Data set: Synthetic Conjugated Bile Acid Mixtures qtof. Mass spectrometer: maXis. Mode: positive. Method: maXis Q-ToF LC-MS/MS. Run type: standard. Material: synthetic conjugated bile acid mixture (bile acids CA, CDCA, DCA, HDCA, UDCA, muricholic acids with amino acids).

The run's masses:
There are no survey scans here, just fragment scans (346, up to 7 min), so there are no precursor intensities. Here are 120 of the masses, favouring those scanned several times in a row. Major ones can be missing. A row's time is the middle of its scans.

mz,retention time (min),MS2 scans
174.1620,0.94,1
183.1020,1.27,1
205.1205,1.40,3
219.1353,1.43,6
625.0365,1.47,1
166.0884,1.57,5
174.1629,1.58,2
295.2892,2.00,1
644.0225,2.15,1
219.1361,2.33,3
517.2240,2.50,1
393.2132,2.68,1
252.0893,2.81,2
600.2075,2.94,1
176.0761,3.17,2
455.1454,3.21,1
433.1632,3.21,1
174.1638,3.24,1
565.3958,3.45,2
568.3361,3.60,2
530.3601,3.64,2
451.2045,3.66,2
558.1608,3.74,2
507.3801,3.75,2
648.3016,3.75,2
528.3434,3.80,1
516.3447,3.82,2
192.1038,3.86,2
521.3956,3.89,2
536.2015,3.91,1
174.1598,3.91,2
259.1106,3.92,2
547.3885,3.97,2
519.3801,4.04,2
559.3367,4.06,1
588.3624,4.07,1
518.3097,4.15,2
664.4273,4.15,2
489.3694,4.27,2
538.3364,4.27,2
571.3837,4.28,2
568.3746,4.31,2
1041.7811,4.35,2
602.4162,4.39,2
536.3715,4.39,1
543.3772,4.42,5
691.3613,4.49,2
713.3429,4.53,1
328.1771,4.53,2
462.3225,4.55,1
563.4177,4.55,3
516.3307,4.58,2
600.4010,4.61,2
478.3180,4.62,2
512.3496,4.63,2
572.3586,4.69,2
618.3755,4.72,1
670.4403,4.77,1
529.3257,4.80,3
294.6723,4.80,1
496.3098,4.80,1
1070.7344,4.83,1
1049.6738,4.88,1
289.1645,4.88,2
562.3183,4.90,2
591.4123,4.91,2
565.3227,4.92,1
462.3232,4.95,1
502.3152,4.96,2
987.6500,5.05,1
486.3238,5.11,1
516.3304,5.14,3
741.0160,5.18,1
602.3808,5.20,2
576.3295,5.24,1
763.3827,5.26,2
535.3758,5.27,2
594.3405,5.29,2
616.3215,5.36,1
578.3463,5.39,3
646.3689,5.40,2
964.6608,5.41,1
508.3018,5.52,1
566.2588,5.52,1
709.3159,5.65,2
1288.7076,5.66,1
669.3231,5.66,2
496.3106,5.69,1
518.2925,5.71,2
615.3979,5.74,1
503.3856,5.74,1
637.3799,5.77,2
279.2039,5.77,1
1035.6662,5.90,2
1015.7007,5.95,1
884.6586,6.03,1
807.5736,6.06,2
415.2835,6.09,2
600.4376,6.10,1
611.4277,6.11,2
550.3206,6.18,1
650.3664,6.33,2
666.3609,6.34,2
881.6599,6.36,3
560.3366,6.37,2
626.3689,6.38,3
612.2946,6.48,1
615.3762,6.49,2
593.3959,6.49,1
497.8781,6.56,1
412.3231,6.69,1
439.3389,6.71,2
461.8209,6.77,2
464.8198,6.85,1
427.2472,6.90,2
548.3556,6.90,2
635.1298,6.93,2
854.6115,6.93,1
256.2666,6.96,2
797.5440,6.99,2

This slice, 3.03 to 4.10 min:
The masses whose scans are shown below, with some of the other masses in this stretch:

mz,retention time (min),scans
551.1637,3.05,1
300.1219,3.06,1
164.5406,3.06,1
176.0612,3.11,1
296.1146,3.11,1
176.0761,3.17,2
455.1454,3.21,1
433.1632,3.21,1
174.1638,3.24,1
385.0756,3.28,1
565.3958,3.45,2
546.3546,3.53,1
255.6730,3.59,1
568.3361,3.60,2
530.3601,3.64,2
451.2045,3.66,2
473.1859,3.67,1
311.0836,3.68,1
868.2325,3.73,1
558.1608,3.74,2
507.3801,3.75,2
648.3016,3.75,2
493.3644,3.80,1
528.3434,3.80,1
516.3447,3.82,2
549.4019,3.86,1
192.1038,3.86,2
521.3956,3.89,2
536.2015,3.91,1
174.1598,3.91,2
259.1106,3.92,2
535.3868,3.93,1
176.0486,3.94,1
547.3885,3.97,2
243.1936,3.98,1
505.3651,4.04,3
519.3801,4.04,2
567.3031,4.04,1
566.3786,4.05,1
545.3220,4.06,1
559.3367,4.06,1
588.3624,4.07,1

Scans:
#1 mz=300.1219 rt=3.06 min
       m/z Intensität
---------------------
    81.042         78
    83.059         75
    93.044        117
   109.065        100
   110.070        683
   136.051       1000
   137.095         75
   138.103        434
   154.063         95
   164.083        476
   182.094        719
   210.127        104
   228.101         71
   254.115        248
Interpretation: Likely formula C12H17N3O6 ([M+H]+, ion C12H18N3O6+). (p = 0.92).
Fragment ions:
- m/z 93.044 C5H5N2+
- m/z 109.065 C7H9O+
- m/z 136.051 C6H6N3O+
- m/z 138.103 C7H12N3+
- m/z 164.083 C8H10N3O+
- m/z 182.094 C10H14O3+•
- m/z 254.115 C11H16N3O4+

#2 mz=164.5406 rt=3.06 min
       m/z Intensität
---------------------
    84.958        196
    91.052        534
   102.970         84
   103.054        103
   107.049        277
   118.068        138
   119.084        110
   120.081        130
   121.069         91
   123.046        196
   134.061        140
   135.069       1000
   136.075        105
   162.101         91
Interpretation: No formula scored well. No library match.

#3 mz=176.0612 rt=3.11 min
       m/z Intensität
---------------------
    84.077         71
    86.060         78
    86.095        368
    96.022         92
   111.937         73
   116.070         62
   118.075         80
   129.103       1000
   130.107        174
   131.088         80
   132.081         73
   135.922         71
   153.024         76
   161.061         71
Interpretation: Small ions: 116.070 C5H10NO2+. No formula scored well. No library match.

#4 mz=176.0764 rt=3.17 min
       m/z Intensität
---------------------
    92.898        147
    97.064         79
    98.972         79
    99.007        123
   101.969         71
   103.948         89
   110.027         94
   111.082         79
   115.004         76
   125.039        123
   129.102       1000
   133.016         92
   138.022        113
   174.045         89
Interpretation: No formula scored well. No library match.

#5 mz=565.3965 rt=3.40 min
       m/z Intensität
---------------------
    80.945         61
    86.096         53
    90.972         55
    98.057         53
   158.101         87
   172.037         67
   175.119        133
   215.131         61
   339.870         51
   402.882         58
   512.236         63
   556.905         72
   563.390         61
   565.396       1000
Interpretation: Composition C30H53N4O6+; not identified further. A better scan would help confirm this.

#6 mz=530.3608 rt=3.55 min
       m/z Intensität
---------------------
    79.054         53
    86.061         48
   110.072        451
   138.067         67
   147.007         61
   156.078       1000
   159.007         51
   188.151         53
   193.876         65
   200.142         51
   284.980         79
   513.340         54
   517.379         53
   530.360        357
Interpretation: Likely formula C30H47N3O5 ([M+H]+, ion C30H48N3O5+). (p = 0.94).
Ranked candidates for C30H47N3O5 [M+H]+:
- 0.20 CC(CCC(=O)O)C1CCC2C3C(O)CC4CC(NC(Cc5cnc[nH]5)C(=O)O)CCC4(C)C3CCC12C
- 0.07 His-CDCA, CC(CCC(=O)NC(Cc1cnc[nH]1)C(=O)O)C1CCC2C3C(O)CC4CC(O)CCC4(C)C3CCC12C
- 0.73 other
Fragment ions:
- m/z 79.054 C6H7+
- m/z 86.061 C4H8NO+
- m/z 110.072 C5H8N3+
- m/z 138.067 C6H8N3O+
- m/z 530.360 C30H48N3O5+ precursor

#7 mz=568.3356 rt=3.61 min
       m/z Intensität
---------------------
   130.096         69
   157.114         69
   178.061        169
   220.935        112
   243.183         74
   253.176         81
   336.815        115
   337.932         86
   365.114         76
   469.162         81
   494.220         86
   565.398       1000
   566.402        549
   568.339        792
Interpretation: Composition C30H47N3NaO6+; not identified further. A better scan would help confirm this. Some main peaks are unassigned, so the spectrum may be mixed.

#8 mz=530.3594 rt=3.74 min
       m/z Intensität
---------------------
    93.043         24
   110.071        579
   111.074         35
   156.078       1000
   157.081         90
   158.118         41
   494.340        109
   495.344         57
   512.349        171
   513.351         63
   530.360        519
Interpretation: [M+H]+, C30H47N3O5, N(C(=O)CCC(C)C1CCC2C3C(O)CC4CC(O)CCC4(C)C3CCC12C)C(Cc1c[nH]cn1)C(=O)O, His-CDCA [level 2] The isomer His-HDCA (CC(CCC(=O)NC(Cc1c[nH]cn1)C(=O)O)C1CCC2C3CC(O)C4CC(O)CCC4(C)C3CCC12C) fits about as well.
Fragment ions:
- m/z 110.071 C5H8N3+
- m/z 156.078 C6H10N3O2+
- m/z 494.340 C30H44N3O3+
- m/z 512.349 C30H46N3O4+
- m/z 530.360 C30H48N3O5+ precursor

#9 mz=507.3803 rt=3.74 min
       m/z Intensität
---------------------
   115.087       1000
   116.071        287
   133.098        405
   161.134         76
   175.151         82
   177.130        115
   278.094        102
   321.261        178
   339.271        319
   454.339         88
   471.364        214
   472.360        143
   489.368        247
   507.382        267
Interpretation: Likely formula C29H50N2O5 ([M+H]+, ion C29H51N2O5+). (p = 0.93). Class: Steroids and steroid derivatives.
Ranked candidates for C29H50N2O5 [M+H]+:
- 0.09 Ornithine-DCA, CC(CCC(=O)NC(CCCN)C(=O)O)C1CCC2C3CCC4CC(O)CCC4(C)C3CC(O)C12C (in silico)
- 0.03 CC(CCC(=O)NCCCC(N)C(=O)O)C1CCC2C3C(O)CC4CC(O)CCC4(C)C3CCC12C (in silico)
- 0.03 CC(CCC(=O)NCCCC(N)C(=O)O)C1CCC2C3CC(O)C4CC(O)CCC4(C)C3CCC12C (in silico)
- 0.85 other
Fragment ions:
- m/z 115.087 C5H11N2O+
- m/z 116.071 C5H10NO2+
- m/z 133.098 C5H13N2O2+
- m/z 161.134 C12H17+
- m/z 489.368 C29H49N2O4+
- m/z 507.382 C29H51N2O5+ precursor

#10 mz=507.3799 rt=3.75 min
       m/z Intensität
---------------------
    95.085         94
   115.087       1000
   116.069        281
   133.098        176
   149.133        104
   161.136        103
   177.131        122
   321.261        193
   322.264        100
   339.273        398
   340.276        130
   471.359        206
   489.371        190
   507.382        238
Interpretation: Likely formula C29H50N2O5 ([M+H]+, ion C29H51N2O5+). (p = 0.90). Class: Steroids and steroid derivatives.
Ranked candidates for C29H50N2O5 [M+H]+:
- 0.05 CC(CCC(=O)NC(CCCN)C(=O)O)C1CCC2C3C(O)CC4CCCCC4(C)C3CC(O)C12C (in silico)
- 0.05 Ornithine-DCA, CC(CCC(=O)NC(CCCN)C(=O)O)C1CCC2C3CCC4CC(O)CCC4(C)C3CC(O)C12C (in silico)
- 0.03 CC(CCC(=O)NCCCC(N)C(=O)O)C1CCC2C3CCC4CC(O)CCC4(C)C3CC(O)C12C (in silico)
- 0.87 other
Fragment ions:
- m/z 95.085 C7H11+
- m/z 115.087 C5H11N2O+
- m/z 133.098 C5H13N2O2+
- m/z 149.133 C11H17+
- m/z 471.359 C29H47N2O3+
- m/z 489.371 C29H49N2O4+
- m/z 507.382 C29H51N2O5+ precursor

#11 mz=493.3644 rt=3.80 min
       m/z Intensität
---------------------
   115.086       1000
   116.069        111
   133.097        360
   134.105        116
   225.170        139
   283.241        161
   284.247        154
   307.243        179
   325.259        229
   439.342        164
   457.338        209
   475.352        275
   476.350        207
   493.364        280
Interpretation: Likely formula C28H48N2O5 ([M+H]+, ion C28H49N2O5+). (p = 0.96). Class: Steroids and steroid derivatives.
Ranked candidates for C28H48N2O5 [M+H]+:
- 0.14 CC(CC(=O)NC(CCCN)C(=O)O)C1CCC2C3C(O)CC4CC(O)CCC4(C)C3CCC12C (in silico)
- 0.06 CC(CC(=O)NC(CCCN)C(=O)O)C1CCC2C3CCC4CC(O)CCC4(C)C3CC(O)C12C (in silico)
- 0.80 other
Fragment ions:
- m/z 115.086 C5H11N2O+
- m/z 133.097 C5H13N2O2+
- m/z 283.241 C16H31N2O2+
- m/z 439.342 C26H47O5+
- m/z 475.352 C28H47N2O4+
- m/z 493.364 C28H49N2O5+ precursor

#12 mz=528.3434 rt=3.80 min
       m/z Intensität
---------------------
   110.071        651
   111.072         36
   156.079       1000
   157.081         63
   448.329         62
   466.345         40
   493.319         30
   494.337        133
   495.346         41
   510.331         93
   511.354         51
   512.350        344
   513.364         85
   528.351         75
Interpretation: Composition C30H46N3O5+; not identified further. (p = 0.96).
Fragment ions:
- m/z 110.071 C5H8N3+
- m/z 466.345 C29H44N3O2+
- m/z 510.331 C30H44N3O4+
- m/z 528.351 C30H46N3O5+ precursor

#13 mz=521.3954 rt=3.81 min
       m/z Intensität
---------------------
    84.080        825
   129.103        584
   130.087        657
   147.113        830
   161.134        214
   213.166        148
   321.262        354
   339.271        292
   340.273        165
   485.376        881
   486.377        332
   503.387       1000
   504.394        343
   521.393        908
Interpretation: Likely formula C30H52N2O5 ([M+H]+, ion C30H53N2O5+). (p = 0.94). Class: Steroids and steroid derivatives.
Fragment ions:
- m/z 129.103 C6H13N2O+
- m/z 130.087 C6H12NO2+
- m/z 147.113 C6H15N2O2+
- m/z 161.134 C12H17+
- m/z 213.166 C16H21+
- m/z 485.376 C30H49N2O3+
- m/z 503.387 C30H51N2O4+
- m/z 504.394 C30H52N2O4+•
- m/z 521.393 C30H53N2O5+ precursor

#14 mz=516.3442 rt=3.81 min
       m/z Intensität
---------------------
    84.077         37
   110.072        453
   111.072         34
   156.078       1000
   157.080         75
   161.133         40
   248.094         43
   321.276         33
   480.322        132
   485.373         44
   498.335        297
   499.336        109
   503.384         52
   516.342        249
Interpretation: Likely formula C29H45N3O5 ([M+H]+, ion C29H46N3O5+). (p = 0.93). Class: Steroids and steroid derivatives.
Ranked candidates for C29H45N3O5 [M+H]+:
- 0.13 CC(CC(=O)NC(Cc1cnc[nH]1)C(=O)O)C1CCC2C3C(O)CC4CC(O)CCC4(C)C3CCC12C (in silico)
- 0.07 CC(CC(=O)NC(Cc1cnc[nH]1)C(=O)O)C1CCC2C3CC(O)C4CC(O)CCC4(C)C3CCC12C (in silico)
- 0.80 other
Fragment ions:
- m/z 110.072 C5H8N3+
- m/z 480.322 C29H42N3O3+
- m/z 498.335 C29H44N3O4+
- m/z 516.342 C29H46N3O5+ precursor

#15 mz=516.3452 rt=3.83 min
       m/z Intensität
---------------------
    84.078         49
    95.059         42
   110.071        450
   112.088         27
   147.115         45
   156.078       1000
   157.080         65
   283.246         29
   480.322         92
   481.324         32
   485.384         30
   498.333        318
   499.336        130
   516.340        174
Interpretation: Likely formula C29H45N3O5 ([M+H]+, ion C29H46N3O5+). (p = 0.94). Class: Steroids and steroid derivatives.
Ranked candidates for C29H45N3O5 [M+H]+:
- 0.13 CC(CC(=O)NC(Cc1cnc[nH]1)C(=O)O)C1CCC2C3C(O)CC4CC(O)CCC4(C)C3CCC12C (in silico)
- 0.07 CC(CC(=O)NC(Cc1cnc[nH]1)C(=O)O)C1CCC2C3CC(O)C4CC(O)CCC4(C)C3CCC12C (in silico)
- 0.80 other
Fragment ions:
- m/z 110.071 C5H8N3+
- m/z 156.078 C6H10N3O2+
- m/z 480.322 C29H42N3O3+
- m/z 498.333 C29H44N3O4+
- m/z 516.340 C29H46N3O5+ precursor

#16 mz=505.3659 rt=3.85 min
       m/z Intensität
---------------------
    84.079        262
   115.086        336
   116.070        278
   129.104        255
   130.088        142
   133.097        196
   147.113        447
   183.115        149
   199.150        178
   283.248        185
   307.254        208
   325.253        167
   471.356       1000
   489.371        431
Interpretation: Best ion formula, uncertain: C29H49N2O5+.

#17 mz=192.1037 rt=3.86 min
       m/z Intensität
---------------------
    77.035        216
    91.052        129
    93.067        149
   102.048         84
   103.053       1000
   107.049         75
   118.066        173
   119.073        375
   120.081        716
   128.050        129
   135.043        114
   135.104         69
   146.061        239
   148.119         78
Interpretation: Best ion formula, uncertain: C11H14NO2+. This spectrum alone may not be enough to confirm it. (p = 0.67).
Fragment ions:
- m/z 103.053 C8H7+
- m/z 107.049 C7H7O+
- m/z 118.066 C8H8N+
- m/z 119.073 C8H9N+•
- m/z 120.081 C8H10N+
- m/z 128.050 C9H6N+
- m/z 146.061 C9H8NO+

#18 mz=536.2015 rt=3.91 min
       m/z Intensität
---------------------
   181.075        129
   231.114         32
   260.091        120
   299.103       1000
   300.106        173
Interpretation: Candidate ion formulas, none certain: C26H31N3NaO8+ 0.10. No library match.

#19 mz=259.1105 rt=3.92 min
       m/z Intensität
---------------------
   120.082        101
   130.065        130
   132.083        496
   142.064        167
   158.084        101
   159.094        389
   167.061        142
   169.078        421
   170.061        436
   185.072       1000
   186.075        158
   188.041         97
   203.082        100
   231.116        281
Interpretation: Precursor loses CO to 231.116. Small ions: 120.082 C8H10N+. No formula scored well. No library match.

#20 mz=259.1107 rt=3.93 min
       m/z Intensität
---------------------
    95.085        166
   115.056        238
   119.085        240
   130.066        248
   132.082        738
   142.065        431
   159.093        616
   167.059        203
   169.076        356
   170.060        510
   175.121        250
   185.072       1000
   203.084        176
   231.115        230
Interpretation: Small ions: 132.082 C9H10N+. No formula scored well. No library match.

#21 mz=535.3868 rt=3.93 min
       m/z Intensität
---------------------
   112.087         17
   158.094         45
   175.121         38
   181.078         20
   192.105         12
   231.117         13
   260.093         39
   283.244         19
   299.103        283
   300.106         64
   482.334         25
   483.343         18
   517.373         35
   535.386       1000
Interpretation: Likely formula C29H50N4O5 ([M+H]+, ion C29H51N4O5+).

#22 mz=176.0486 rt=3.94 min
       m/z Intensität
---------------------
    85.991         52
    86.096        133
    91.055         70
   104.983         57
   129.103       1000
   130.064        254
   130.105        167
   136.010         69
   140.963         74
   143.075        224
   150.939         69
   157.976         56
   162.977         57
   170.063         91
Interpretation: No formula scored well. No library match.

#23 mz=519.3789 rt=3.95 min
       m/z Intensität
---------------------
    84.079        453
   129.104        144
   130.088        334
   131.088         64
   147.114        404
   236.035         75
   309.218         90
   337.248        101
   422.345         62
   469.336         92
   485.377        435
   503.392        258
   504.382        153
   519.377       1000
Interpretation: Composition C30H51N2O5+; not identified further.

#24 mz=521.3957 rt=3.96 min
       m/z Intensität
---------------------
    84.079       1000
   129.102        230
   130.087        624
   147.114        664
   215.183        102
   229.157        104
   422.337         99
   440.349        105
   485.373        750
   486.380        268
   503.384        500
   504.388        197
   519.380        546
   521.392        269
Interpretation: Likely formula C30H52N2O5 ([M+H]+, ion C30H53N2O5+). (p = 0.92). Class: Steroids and steroid derivatives.
Fragment ions:
- m/z 129.102 C6H13N2O+
- m/z 130.087 C6H12NO2+
- m/z 147.114 C6H15N2O2+
- m/z 485.373 C30H49N2O3+
- m/z 486.380 C30H50N2O3+•
- m/z 503.384 C30H51N2O4+
- m/z 521.392 C30H53N2O5+ precursor

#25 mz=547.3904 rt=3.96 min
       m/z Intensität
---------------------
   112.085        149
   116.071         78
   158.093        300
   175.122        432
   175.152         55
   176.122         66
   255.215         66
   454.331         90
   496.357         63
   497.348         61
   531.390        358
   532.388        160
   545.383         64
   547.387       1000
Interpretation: Likely formula C30H50N4O5 ([M+H]+, ion C30H51N4O5+). A better scan would help confirm this. (p = 0.76).
Ranked candidates for C30H50N4O5 [M+H]+:
- 0.20 7-oxoaspartylolithocholic acid, CC(CCC(=O)NC(CCCNC(=N)N)C(=O)O)C1CCC2C3C(=O)CC4CC(O)CCC4(C)C3CCC12C
- 0.03 CC(CCC(=O)NC(CCCNC(=N)N)C(=O)O)C1CCC2C3CC(=O)C4CC(O)CCC4(C)C3CCC12C (in silico)
- 0.77 other
Fragment ions:
- m/z 116.071 C5H10NO2+
- m/z 158.093 C6H12N3O2+
- m/z 497.348 C29H45N4O3+

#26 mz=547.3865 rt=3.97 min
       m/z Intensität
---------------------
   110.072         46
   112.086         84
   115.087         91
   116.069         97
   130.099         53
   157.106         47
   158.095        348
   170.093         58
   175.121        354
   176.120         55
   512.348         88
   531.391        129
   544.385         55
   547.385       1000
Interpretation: Composition C30H51N4O5+; not identified further. (p = 0.99). Class: Steroids and steroid derivatives.
Fragment ions:
- m/z 110.072 C5H8N3+
- m/z 115.087 C5H11N2O+
- m/z 170.093 C7H12N3O2+
- m/z 176.120 C12H16O+•
- m/z 512.348 C30H46N3O4+
- m/z 547.385 C30H51N4O5+ precursor

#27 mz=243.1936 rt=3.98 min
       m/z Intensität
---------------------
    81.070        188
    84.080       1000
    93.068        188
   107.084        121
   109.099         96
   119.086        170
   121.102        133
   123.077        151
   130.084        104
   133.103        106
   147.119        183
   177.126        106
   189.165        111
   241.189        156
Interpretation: Small ions: 81.070 C6H9+. No formula scored well. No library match.

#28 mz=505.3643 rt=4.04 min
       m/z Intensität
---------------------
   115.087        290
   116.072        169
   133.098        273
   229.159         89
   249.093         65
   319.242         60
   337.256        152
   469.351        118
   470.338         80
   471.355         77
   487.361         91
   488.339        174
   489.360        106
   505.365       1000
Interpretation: Composition C29H49N2O5+; not identified further.

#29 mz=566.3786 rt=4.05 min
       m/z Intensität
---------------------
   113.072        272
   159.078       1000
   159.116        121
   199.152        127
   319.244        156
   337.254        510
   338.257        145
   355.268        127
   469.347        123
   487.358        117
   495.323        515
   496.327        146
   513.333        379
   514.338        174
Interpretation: Likely formula C30H51N3O7 ([M+H]+, ion C30H52N3O7+). (p = 0.80). Class: Steroids and steroid derivatives.
Fragment ions:
- m/z 113.072 C5H9N2O+
- m/z 159.078 C6H11N2O3+
- m/z 159.116 C12H15+
- m/z 469.347 C29H45N2O3+
- m/z 487.358 C29H47N2O4+
- m/z 495.323 C30H43N2O4+
- m/z 513.333 C30H45N2O5+

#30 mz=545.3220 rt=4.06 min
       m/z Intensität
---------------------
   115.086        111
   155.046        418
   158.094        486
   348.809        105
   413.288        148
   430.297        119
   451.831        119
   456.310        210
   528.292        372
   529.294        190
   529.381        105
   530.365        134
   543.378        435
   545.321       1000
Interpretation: Likely formula C28H46N2O7 ([M+Na]+, ion C28H46N2NaO7+). (p = 0.90). Class: Steroids and steroid derivatives. A better scan would help confirm this.
Fragment ions:
- m/z 115.086 C5H11N2O+
- m/z 158.094 C9H13NNa+
- m/z 528.292 C28H43NNaO7+
- m/z 529.294 C27H42N2NaO7+
- m/z 545.321 C28H46N2NaO7+ precursor

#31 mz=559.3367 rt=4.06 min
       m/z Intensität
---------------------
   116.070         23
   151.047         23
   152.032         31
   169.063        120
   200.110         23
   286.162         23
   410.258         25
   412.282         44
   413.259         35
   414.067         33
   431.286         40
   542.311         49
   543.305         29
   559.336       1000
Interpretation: [M+Na]+ of C29H48N2O7; probably Gln-CA, CC(CCC(=O)NC(CCC(N)=O)C(=O)O)C1CCC2C3C(O)CC4CC(O)CCC4(C)C3CC(O)C12C or a near isomer. (p = 0.78). Class: Steroids and steroid derivatives.
Fragment ions:
- m/z 116.070 C5H10NO2+
- m/z 152.032 C5H7NNaO3+
- m/z 169.063 C10H10NaO+
- m/z 286.162 C12H25NNaO5+
- m/z 412.282 C24H39NNaO3+
- m/z 542.311 C29H45NNaO7+
- m/z 543.305 C28H44N2NaO7+

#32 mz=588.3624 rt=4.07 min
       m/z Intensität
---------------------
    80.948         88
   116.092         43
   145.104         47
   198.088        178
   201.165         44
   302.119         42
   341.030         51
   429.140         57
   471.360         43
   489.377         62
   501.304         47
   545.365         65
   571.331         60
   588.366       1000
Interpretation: Appears at about the same time as scan 29, and the two masses fit one molecule, C30H51N3O7, as [M+H]+ there and [M+Na]+ here. So this ion is probably C30H51N3NaO7+.

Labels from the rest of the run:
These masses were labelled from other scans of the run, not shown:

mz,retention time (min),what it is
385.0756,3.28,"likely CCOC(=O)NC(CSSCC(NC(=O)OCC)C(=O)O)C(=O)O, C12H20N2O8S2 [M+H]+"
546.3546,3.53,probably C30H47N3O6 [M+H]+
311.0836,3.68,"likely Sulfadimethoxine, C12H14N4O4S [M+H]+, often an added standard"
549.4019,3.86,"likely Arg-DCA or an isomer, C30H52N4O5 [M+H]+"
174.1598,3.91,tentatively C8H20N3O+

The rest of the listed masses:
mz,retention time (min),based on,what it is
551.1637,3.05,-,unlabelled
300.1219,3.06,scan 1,probably C12H17N3O6 [M+H]+
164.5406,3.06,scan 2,unlabelled
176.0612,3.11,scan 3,unlabelled
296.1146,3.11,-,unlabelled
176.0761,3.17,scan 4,unlabelled
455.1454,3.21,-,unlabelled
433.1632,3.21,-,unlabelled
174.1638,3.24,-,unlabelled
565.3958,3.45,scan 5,probably C30H53N4O6+
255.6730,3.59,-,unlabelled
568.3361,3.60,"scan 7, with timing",probably [M+Na]+ of the molecule that gives 546.3546 (C30H47N3O6)
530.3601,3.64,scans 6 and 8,"putatively His-CDCA or an isomer, C30H47N3O5 [M+H]+"
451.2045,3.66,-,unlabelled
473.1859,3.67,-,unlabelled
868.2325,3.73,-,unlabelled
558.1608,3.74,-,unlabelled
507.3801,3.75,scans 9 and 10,probably C29H50N2O5 [M+H]+
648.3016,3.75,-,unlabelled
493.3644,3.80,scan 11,probably C28H48N2O5 [M+H]+
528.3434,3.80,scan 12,C30H46N3O5+
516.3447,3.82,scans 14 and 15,probably C29H45N3O5 [M+H]+
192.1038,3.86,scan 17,tentatively C11H14NO2+
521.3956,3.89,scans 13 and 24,probably C30H52N2O5 [M+H]+
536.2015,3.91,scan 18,unlabelled
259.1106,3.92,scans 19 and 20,unlabelled
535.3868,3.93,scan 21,probably C29H50N4O5 [M+H]+
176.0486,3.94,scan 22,unlabelled
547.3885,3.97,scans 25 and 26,probably C30H50N4O5 [M+H]+
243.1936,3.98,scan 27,unlabelled
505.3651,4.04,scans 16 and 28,tentatively C29H49N2O5+
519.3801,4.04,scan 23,probably C30H51N2O5+
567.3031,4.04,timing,probably [M+2Na-H]+ of the molecule that gives 545.3220 (C28H46N2O7)
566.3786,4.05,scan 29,probably C30H51N3O7 [M+H]+
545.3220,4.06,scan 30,probably C28H46N2O7 [M+Na]+
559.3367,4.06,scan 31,"likely Gln-CA or an isomer, C29H48N2O7 [M+Na]+"
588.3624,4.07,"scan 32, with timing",probably [M+Na]+ of the molecule that gives 566.3786 (C30H51N3O7)

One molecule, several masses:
- At 3.53 min, 2 masses probably come from one molecule, C30H47N3O6: 546.3546 [M+H]+ and 568.3361 [M+Na]+.
- At 4.05 min, 2 masses probably come from one molecule, C30H51N3O7: 566.3786 [M+H]+ and 588.3624 [M+Na]+.
- At 4.06 min, 2 masses probably come from one molecule, C28H46N2O7: 545.3220 [M+Na]+ and 567.3031 [M+2Na-H]+.